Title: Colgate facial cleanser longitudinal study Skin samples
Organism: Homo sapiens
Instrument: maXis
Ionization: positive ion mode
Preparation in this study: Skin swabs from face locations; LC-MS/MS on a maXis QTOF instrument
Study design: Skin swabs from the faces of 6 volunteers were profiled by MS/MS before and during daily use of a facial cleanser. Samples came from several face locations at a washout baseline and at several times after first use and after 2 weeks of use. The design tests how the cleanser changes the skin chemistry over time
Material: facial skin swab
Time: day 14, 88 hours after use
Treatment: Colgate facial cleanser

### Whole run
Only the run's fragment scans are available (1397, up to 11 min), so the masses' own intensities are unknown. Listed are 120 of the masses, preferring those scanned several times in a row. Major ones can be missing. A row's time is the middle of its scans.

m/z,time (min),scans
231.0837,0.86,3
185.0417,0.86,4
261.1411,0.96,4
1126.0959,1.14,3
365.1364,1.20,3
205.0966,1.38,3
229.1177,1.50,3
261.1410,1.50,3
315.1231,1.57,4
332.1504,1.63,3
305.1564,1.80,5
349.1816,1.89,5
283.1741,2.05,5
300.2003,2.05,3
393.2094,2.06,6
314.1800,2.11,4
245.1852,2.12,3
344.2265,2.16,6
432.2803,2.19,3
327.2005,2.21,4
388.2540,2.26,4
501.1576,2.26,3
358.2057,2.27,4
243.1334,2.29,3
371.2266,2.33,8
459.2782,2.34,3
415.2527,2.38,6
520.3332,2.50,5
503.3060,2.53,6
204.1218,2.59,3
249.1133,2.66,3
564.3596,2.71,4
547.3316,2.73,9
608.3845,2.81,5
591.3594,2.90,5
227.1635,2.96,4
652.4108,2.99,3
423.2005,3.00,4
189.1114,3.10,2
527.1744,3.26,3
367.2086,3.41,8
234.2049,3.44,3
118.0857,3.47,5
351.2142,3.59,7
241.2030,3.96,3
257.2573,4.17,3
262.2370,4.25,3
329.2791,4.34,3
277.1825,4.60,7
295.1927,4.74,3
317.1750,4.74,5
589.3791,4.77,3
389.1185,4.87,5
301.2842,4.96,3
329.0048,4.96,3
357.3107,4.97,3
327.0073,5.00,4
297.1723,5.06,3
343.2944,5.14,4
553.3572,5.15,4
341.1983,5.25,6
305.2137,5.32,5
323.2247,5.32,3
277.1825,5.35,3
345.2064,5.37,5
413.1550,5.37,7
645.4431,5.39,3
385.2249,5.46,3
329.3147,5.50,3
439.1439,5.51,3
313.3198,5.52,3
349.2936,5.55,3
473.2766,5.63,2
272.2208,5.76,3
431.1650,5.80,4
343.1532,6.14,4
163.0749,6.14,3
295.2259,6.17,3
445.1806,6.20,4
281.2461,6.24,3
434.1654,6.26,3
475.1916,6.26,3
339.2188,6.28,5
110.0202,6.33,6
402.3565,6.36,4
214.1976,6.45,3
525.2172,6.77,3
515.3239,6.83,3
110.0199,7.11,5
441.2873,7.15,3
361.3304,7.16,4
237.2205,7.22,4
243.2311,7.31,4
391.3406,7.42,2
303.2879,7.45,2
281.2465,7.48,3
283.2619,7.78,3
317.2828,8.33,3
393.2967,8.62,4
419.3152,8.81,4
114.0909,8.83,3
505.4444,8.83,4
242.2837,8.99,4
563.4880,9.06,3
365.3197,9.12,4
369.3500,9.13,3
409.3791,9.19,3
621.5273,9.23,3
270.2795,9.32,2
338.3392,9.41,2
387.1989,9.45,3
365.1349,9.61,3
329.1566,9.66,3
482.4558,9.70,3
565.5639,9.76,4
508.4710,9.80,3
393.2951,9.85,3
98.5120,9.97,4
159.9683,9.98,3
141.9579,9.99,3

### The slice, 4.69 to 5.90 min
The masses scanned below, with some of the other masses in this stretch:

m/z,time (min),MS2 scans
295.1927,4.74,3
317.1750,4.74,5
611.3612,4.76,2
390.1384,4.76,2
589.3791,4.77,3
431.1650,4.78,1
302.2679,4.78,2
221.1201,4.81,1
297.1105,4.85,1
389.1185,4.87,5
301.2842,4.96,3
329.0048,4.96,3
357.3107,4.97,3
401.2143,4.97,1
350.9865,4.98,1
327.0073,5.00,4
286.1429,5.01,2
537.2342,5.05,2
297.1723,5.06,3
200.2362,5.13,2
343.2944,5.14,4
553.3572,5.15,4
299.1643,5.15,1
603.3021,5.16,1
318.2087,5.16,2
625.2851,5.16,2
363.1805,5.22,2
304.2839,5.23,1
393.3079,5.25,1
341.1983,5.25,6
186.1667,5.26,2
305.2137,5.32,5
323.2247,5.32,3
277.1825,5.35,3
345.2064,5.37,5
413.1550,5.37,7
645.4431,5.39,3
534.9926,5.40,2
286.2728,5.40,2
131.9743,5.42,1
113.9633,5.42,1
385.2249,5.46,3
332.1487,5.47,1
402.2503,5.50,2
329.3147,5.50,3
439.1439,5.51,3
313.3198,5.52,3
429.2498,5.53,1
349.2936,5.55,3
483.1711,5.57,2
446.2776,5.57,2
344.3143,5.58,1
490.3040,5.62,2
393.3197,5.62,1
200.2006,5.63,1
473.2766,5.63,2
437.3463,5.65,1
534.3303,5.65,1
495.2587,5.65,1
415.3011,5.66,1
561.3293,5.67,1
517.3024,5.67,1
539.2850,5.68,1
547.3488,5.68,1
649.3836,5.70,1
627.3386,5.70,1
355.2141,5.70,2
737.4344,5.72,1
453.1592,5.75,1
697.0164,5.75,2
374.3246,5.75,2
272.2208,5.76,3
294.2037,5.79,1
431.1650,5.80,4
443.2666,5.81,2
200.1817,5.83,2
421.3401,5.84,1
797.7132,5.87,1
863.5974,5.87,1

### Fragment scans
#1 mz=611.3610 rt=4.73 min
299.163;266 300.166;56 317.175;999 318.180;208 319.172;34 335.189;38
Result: Tentative composition C28H60NaO8S2+. Estimated probability 0.67.

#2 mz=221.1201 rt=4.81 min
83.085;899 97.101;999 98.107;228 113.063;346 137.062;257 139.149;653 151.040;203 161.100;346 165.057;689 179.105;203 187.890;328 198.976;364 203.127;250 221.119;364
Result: Mass differences fit C4H8 to 165.057, C2H4O2 to 161.100. Ranked ion formulas (unconfirmed): C10H21O3S+ 0.62. Top candidate: [M+H]+ of C10H20O3S. Assuming C10H21O3S+: assigned ions: 165.057 C6H13O3S+, 161.100 C8H17OS+, 139.149 C10H19+, 137.062 C5H13O2S+, 97.101 C7H13+, 83.085 C6H11+.

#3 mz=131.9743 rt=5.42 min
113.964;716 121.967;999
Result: Reads as iron adduct ion (FeC2H6NO2+). Estimated probability 0.97.

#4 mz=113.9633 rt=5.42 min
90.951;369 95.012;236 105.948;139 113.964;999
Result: Likely inorganic or metal-containing ion. A better scan would help confirm this. Estimated probability 0.68.

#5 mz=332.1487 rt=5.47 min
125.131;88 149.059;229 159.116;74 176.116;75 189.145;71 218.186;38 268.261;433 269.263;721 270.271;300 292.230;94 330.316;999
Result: Tentative composition C18H22NO5+. A better scan would help confirm this. Much of the strong signal is not assigned to this ion.

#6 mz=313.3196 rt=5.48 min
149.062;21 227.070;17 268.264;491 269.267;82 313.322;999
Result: [M+H]+ of C19H40N2O; probably N-[3-(dimethylamino)propyl]tetradecanamide, CCCCCCCCCCCCCC(=O)NCCCN(C)C or a near isomer. Estimated probability 0.81.
Peaks: 268.264 C17H34NO+; 313.322 C19H41N2O+ (precursor)

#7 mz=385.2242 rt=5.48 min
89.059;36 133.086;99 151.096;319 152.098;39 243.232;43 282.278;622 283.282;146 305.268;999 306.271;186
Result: [M+H]+ of C17H36O7S; a weak lead is 2-[2-(2-undecoxyethoxy)ethoxy]ethyl hydrogen sulfate, CCCCCCCCCCCOCCOCCOCCOS(=O)(=O)O or something close to it. Estimated probability 0.60.
Peaks: 133.086 C6H13O3+; 151.096 C6H15O4+; 243.232 C15H31O2+; 305.268 C17H37O4+

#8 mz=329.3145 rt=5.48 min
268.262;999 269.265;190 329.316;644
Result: [M+H]+ of C19H40N2O2; probably N,N-dimethyl-3-(tetradecanoylamino)propan-1-amine oxide, CCCCCCCCCCCCCC(=O)NCCC[N+](C)(C)[O-] or a near isomer. Estimated probability 0.80.
Peaks: 268.262 C17H34NO+; 329.316 C19H41N2O2+ (precursor)

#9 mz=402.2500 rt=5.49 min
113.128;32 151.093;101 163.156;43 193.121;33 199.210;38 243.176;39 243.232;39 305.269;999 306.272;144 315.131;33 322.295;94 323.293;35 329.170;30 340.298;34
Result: Appears at about the same time as scan 7, and together they fit one molecule, C17H36O7S, as [M+H]+ there and [M+NH4]+ here. The ion is then C17H40NO7S+.
Candidates for C17H36O7S [M+NH4]+, with the chance of each: 2-[2-(2-undecoxyethoxy)ethoxy]ethyl hydrogen sulfate, CCCCCCCCCCCOCCOCCOCCOS(=O)(=O)O: 0.47; other: 0.53
Peaks: 305.269 C17H37O4+

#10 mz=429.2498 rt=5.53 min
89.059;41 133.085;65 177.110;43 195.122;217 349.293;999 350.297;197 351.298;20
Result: [M+H]+ of C19H40O8S; a weak lead is CCCCCCCCCCCOCCOCCOCCOCCOS(=O)(=O)O or something close to it. Estimated probability 0.54.
Peaks: 89.059 C4H9O2+; 133.085 C6H13O3+; 195.122 C8H19O5+; 349.293 C19H41O5+

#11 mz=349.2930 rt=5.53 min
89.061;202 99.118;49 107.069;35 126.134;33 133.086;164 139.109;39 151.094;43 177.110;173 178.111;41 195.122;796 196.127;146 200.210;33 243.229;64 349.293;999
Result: Likely formula C19H40O5 ([M+H]+, ion C19H41O5+). A better scan would help confirm this. Estimated probability 0.88.
Candidates for C19H40O5 [M+H]+, with the chance of each: 2-[2-[2-(2-undecoxyethoxy)ethoxy]ethoxy]ethanol, CCCCCCCCCCCOCCOCCOCCOCCO: 0.31; 2-[2-[2-[2-(2-methyldecoxy)ethoxy]ethoxy]ethoxy]ethanol, CCCCCCCCC(C)COCCOCCOCCOCCO: 0.03; other: 0.66
Peaks: 107.069 C4H11O3+; 195.122 C8H19O5+; 349.293 C19H41O5+ (precursor)

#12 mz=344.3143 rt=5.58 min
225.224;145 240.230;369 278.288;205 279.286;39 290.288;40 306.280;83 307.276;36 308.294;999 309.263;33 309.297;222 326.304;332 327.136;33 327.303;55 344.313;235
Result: Likely formula C20H41NO3 ([M+H]+, ion C20H42NO3+). A better scan would help confirm this. Estimated probability 0.76.
Peaks: 240.230 C15H30NO+; 308.294 C20H38NO+; 326.304 C20H40NO2+; 344.313 C20H42NO3+ (precursor)

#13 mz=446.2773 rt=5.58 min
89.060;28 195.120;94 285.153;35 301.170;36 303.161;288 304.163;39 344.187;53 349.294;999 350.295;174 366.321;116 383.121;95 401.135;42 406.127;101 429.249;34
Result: Comes out with scan 10, and the two masses fit one molecule, C19H40O8S, as [M+H]+ there and [M+NH4]+ here. [M+NH4]+ of C19H40O8S; a weak lead is CCCCCCCCCCCOCCOCCOCCOCCOS(=O)(=O)O or something close to it. Estimated probability 0.56. Class: Organic sulfuric acids and derivatives.
Peaks: 195.120 C12H19S+; 344.187 C17H30NO4S+; 349.294 C19H41O5+

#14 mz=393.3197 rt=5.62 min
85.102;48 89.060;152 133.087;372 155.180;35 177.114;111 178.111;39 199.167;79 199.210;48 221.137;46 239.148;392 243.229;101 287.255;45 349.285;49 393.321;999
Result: Likely formula C21H44O6 ([M+H]+, ion C21H45O6+). A better scan would help confirm this. Estimated probability 0.80.
Candidates for C21H44O6 [M+H]+, with the chance of each: 2-[2-[2-[2-(2-undecoxyethoxy)ethoxy]ethoxy]ethoxy]ethanol, CCCCCCCCCCCOCCOCCOCCOCCOCCO: 0.24; CCCCCCCC(C)CCOCCOCCOCCOCCOCCO: 0.05; CCCCCCCCC(C)COCCOCCOCCOCCOCCO: 0.04; CCCCCCC(CCCC)OCCOCCOCCOCCOCCO: 0.04; CCCCCCC(C)CCCOCCOCCOCCOCCOCCO: 0.03; other: 0.60
Peaks: 85.102 C6H13+; 155.180 C11H23+; 239.148 C10H23O6+; 393.321 C21H45O6+ (precursor)

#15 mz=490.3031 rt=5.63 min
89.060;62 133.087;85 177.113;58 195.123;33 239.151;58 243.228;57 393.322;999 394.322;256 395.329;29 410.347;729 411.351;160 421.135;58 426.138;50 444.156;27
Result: Likely formula C21H44O9S ([M+NH4]+, ion C21H48NO9S+).

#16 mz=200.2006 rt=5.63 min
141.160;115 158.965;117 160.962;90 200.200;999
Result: The ion is C12H26NO+.

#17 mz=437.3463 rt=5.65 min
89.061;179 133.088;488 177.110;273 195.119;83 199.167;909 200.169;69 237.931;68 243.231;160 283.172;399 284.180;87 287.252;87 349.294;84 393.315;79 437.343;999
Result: Tentative composition C23H49O7+. A better scan would help confirm this. Estimated probability 0.78.
Candidates for C23H48O7 [M+H]+, with the chance of each: CCCCCCCCCCCOCCOCCOCCOCCOCCOCCO: 0.12; CCCCCCC(CCCC)OCCOCCOCCOCCOCCOCCO: 0.04; CCCCCCOCCOCCOCCOCCOCCOCCOCCCCC: 0.03; other: 0.81
Peaks: 199.167 C12H23O2+; 243.231 C15H31O2+; 283.172 C12H27O7+; 349.294 C19H41O5+; 437.343 C23H49O7+ (precursor)

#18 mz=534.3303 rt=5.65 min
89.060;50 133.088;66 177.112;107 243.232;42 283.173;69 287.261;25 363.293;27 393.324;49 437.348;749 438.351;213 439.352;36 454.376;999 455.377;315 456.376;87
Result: Likely formula C23H48O10S ([M+NH4]+, ion C23H52NO10S+).

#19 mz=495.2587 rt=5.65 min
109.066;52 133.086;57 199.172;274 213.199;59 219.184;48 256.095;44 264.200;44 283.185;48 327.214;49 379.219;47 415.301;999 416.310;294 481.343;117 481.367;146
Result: Comes out with scan 15, and together they fit one molecule, C21H44O9S, as [M+NH4]+ there and [M+Na]+ here. The ion is then C21H44NaO9S+.
Peaks: 109.066 C7H9O+; 133.086 C6H13O3+; 283.185 C14H28NaO4+; 415.301 C21H44NaO6+

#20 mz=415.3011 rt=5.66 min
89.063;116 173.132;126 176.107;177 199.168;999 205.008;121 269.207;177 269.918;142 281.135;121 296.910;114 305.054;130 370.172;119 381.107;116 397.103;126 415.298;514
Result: Elutes with scan 14, and together they fit one molecule, C21H44O6, as [M+H]+ there and [M+Na]+ here. That would make the ion C21H44NaO6+.

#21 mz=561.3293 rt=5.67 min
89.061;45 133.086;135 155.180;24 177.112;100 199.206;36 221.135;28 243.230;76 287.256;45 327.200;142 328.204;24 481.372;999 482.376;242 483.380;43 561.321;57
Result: [M+H]+ of C25H52O11S; probably CCCCCCCCCCCOCCOCCOCCOCCOCCOCCOCCOS(=O)(=O)O or a near isomer. Estimated probability 0.74.
Peaks: 89.061 C4H9O2+; 133.086 C6H13O3+; 177.112 C8H17O4+; 243.230 C15H31O2+; 287.256 C17H35O3+; 327.200 C14H31O8+; 481.372 C25H53O8+

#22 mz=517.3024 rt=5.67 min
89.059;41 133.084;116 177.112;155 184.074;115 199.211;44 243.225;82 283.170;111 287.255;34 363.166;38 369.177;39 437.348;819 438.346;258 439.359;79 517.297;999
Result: Elutes with scan 18, and the two masses fit one molecule, C23H48O10S, as [M+NH4]+ there and [M+H]+ here. From this scan alone: Mass differences fit SO3 to 437.348. Fragments with one fitting formula: 89.059 C4H9O2+.

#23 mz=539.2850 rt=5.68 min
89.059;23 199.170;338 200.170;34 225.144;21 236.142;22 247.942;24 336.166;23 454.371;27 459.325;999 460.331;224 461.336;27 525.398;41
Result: Comes out with scan 18, and the two masses fit one molecule, C23H48O10S, as [M+NH4]+ there and [M+Na]+ here. That would make the ion C23H48NaO10S+.
Peaks: 199.170 C12H23O2+; 459.325 C23H48NaO7+

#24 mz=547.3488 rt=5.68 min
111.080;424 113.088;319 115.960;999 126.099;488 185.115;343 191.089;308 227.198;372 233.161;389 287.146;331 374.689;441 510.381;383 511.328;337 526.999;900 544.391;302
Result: Tentative composition C26H52NaO10+. This ion alone may not settle the call.

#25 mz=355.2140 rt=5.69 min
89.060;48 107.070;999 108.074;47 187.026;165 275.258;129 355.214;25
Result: [M+H]+ of C16H34O6S; probably 2-(2-dodecoxyethoxy)ethyl hydrogen sulfate, CCCCCCCCCCCCOCCOCCOS(=O)(=O)O or a near isomer. Estimated probability 0.76.
Peaks: 89.060 C4H9O2+; 107.070 C4H11O3+; 187.026 C4H11O6S+; 275.258 C16H35O3+; 355.214 C16H35O6S+ (precursor)

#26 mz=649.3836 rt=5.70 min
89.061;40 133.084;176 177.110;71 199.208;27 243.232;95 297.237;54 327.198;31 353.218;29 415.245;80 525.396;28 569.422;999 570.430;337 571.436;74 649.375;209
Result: Likely formula C29H60O13S ([M+H]+, ion C29H61O13S+). Estimated probability 0.84. Class: Organic sulfuric acids and derivatives.
Candidates for C29H60O13S [M+H]+, with the chance of each: CCCCCCCCCCCOCCOCCOCCOCCOCCOCCOCCOCCOCCOS(=O)(=O)O (in silico): 0.19; other: 0.81
Peaks: 89.061 C4H9O2+; 243.232 C15H31O2+; 569.422 C29H61O10+; 649.375 C29H61O13S+ (precursor)

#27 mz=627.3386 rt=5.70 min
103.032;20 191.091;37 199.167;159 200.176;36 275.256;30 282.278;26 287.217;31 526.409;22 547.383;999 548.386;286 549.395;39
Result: Likely formula C27H56O12S ([M+Na]+, ion C27H56NaO12S+). This ion alone may not settle the call. Estimated probability 0.88.
Peaks: 547.383 C27H56NaO9+

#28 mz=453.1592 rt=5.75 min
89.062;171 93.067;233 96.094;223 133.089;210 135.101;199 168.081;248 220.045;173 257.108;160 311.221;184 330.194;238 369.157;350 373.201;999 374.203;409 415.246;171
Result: Mass differences fit SO3 to 373.201. Fragments with one fitting formula: 135.101 C6H15O3+.

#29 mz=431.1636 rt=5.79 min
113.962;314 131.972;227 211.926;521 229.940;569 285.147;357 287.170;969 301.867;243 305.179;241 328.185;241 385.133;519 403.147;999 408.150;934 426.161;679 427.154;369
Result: No confident match or formula.

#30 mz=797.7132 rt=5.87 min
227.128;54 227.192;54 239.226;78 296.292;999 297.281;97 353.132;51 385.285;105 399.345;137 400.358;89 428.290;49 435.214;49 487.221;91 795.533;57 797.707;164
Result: Tentative composition C46H93N4O6+. This ion alone may not settle the call. Estimated probability 0.51.
Peaks: 400.358 C27H46NO+; 797.707 C46H93N4O6+ (precursor)

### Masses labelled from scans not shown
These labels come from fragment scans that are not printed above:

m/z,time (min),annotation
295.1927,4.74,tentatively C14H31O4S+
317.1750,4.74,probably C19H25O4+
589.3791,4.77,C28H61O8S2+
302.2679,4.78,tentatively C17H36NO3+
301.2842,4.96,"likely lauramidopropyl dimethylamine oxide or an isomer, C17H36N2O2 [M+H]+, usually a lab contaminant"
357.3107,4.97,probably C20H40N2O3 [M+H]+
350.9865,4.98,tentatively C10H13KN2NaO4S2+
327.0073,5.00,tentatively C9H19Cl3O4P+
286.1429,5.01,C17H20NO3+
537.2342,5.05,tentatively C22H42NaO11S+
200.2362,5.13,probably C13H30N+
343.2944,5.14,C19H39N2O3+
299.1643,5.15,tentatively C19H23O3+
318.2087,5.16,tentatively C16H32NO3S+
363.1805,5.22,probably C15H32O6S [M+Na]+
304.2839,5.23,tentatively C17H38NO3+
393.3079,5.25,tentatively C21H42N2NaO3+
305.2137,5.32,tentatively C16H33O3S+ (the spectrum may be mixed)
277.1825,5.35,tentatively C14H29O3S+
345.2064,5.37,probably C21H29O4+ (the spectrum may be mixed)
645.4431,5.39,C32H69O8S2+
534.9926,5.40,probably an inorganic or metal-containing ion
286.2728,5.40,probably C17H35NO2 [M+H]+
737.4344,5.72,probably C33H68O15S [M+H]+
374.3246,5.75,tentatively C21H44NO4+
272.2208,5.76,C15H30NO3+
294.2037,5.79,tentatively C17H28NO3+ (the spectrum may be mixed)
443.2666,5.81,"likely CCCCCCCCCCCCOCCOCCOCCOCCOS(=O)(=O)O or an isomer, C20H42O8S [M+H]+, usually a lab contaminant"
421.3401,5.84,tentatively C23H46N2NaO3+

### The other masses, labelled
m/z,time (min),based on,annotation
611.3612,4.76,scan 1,tentatively C28H60NaO8S2+
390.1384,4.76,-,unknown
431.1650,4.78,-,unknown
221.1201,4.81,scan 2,unknown
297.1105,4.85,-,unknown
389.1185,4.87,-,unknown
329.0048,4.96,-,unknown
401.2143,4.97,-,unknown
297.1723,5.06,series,"likely an ethoxylated polymer, in a series with steps of C2H4O"
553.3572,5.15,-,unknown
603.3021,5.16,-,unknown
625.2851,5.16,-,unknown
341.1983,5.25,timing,probably [M+H]+ of the molecule that gives 363.1805 (C15H32O6S)
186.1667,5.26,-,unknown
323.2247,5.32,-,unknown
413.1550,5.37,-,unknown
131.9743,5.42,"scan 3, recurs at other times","probably an iron adduct ion (perhaps background, or a peak's tail)"
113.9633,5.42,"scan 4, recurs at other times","probably an inorganic or metal-containing ion (perhaps background, or a peak's tail)"
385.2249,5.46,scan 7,"tentatively 2-[2-(2-undecoxyethoxy)ethoxy]ethyl hydrogen sulfate or an isomer, C17H36O7S [M+H]+, usually a lab contaminant"
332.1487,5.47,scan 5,tentatively C18H22NO5+ (the spectrum may be mixed)
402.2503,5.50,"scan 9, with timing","probably [M+NH4]+ of the molecule that gives 385.2249 (C17H36O7S), usually a lab contaminant"
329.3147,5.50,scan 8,"likely N,N-dimethyl-3-(tetradecanoylamino)propan-1-amine oxide or an isomer, C19H40N2O2 [M+H]+, usually a lab contaminant"
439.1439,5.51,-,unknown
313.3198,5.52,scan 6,"likely N-[3-(dimethylamino)propyl]tetradecanamide or an isomer, C19H40N2O [M+H]+, usually a lab contaminant"
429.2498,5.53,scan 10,"tentatively CCCCCCCCCCCOCCOCCOCCOCCOS(=O)(=O)O or an isomer, C19H40O8S [M+H]+, usually a lab contaminant"
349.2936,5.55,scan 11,"probably C19H40O5 [M+H]+, in a PEG-type series, so probably a contaminant"
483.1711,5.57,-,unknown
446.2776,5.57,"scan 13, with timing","probably [M+NH4]+ of the molecule that gives 429.2498 (tentatively CCCCCCCCCCCOCCOCCOCCOCCOS(=O)(=O)O or an isomer), usually a lab contaminant"
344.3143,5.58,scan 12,probably C20H41NO3 [M+H]+
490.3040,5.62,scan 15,probably C21H44O9S [M+NH4]+
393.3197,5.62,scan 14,"probably C21H44O6 [M+H]+, in a PEG-type series, so probably a contaminant"
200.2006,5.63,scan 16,probably C12H26NO+
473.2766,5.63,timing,probably [M+H]+ of the molecule that gives 490.3040 (C21H44O9S)
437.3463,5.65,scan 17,"tentatively C23H49O7+, in a PEG-type series, so probably a contaminant"
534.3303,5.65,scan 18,probably C23H48O10S [M+NH4]+
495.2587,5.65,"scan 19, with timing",probably [M+Na]+ of the molecule that gives 490.3040 (C21H44O9S)
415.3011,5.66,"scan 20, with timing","probably [M+Na]+ of the molecule that gives 393.3197 (C21H44O6), in a PEG-type series, so probably a contaminant"
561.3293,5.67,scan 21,"likely CCCCCCCCCCCOCCOCCOCCOCCOCCOCCOCCOS(=O)(=O)O or an isomer, C25H52O11S [M+H]+, usually a lab contaminant"
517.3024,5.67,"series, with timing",probably [M+H]+ of the molecule that gives 534.3303 (C23H48O10S)
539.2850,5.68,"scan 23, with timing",probably [M+Na]+ of the molecule that gives 534.3303 (C23H48O10S)
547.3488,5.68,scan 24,tentatively C26H52NaO10+
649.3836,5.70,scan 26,probably C29H60O13S [M+H]+
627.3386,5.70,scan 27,probably C27H56O12S [M+Na]+
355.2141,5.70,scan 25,"likely 2-(2-dodecoxyethoxy)ethyl hydrogen sulfate or an isomer, C16H34O6S [M+H]+, usually a lab contaminant"
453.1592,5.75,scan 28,unknown
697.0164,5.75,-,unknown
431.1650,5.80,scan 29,unknown
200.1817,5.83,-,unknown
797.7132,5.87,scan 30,tentatively C46H93N4O6+
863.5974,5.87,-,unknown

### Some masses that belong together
- At 5.22 min, 2 masses probably come from one molecule, C15H32O6S: 363.1805 [M+Na]+ and 341.1983 [M+H]+.
- At 5.46 min, 2 masses probably come from one molecule, tentatively 2-[2-(2-undecoxyethoxy)ethoxy]ethyl hydrogen sulfate or an isomer (C17H36O7S), usually a lab contaminant: 385.2249 [M+H]+ and 402.2503 [M+NH4]+.
- At 5.53 min, 2 masses probably come from one molecule, tentatively CCCCCCCCCCCOCCOCCOCCOCCOS(=O)(=O)O or an isomer (C19H40O8S), usually a lab contaminant: 429.2498 [M+H]+ and 446.2776 [M+NH4]+.
- At 5.62 min, 3 masses probably come from one molecule, C21H44O9S: 490.3040 [M+NH4]+, 473.2766 [M+H]+ and 495.2587 [M+Na]+.
- At 5.62 min, 2 masses probably come from one molecule, C21H44O6, in a PEG-type series, so probably a contaminant: 393.3197 [M+H]+ and 415.3011 [M+Na]+.
- At 5.65 min, 3 masses probably come from one molecule, C23H48O10S: 534.3303 [M+NH4]+, 517.3024 [M+H]+ and 539.2850 [M+Na]+.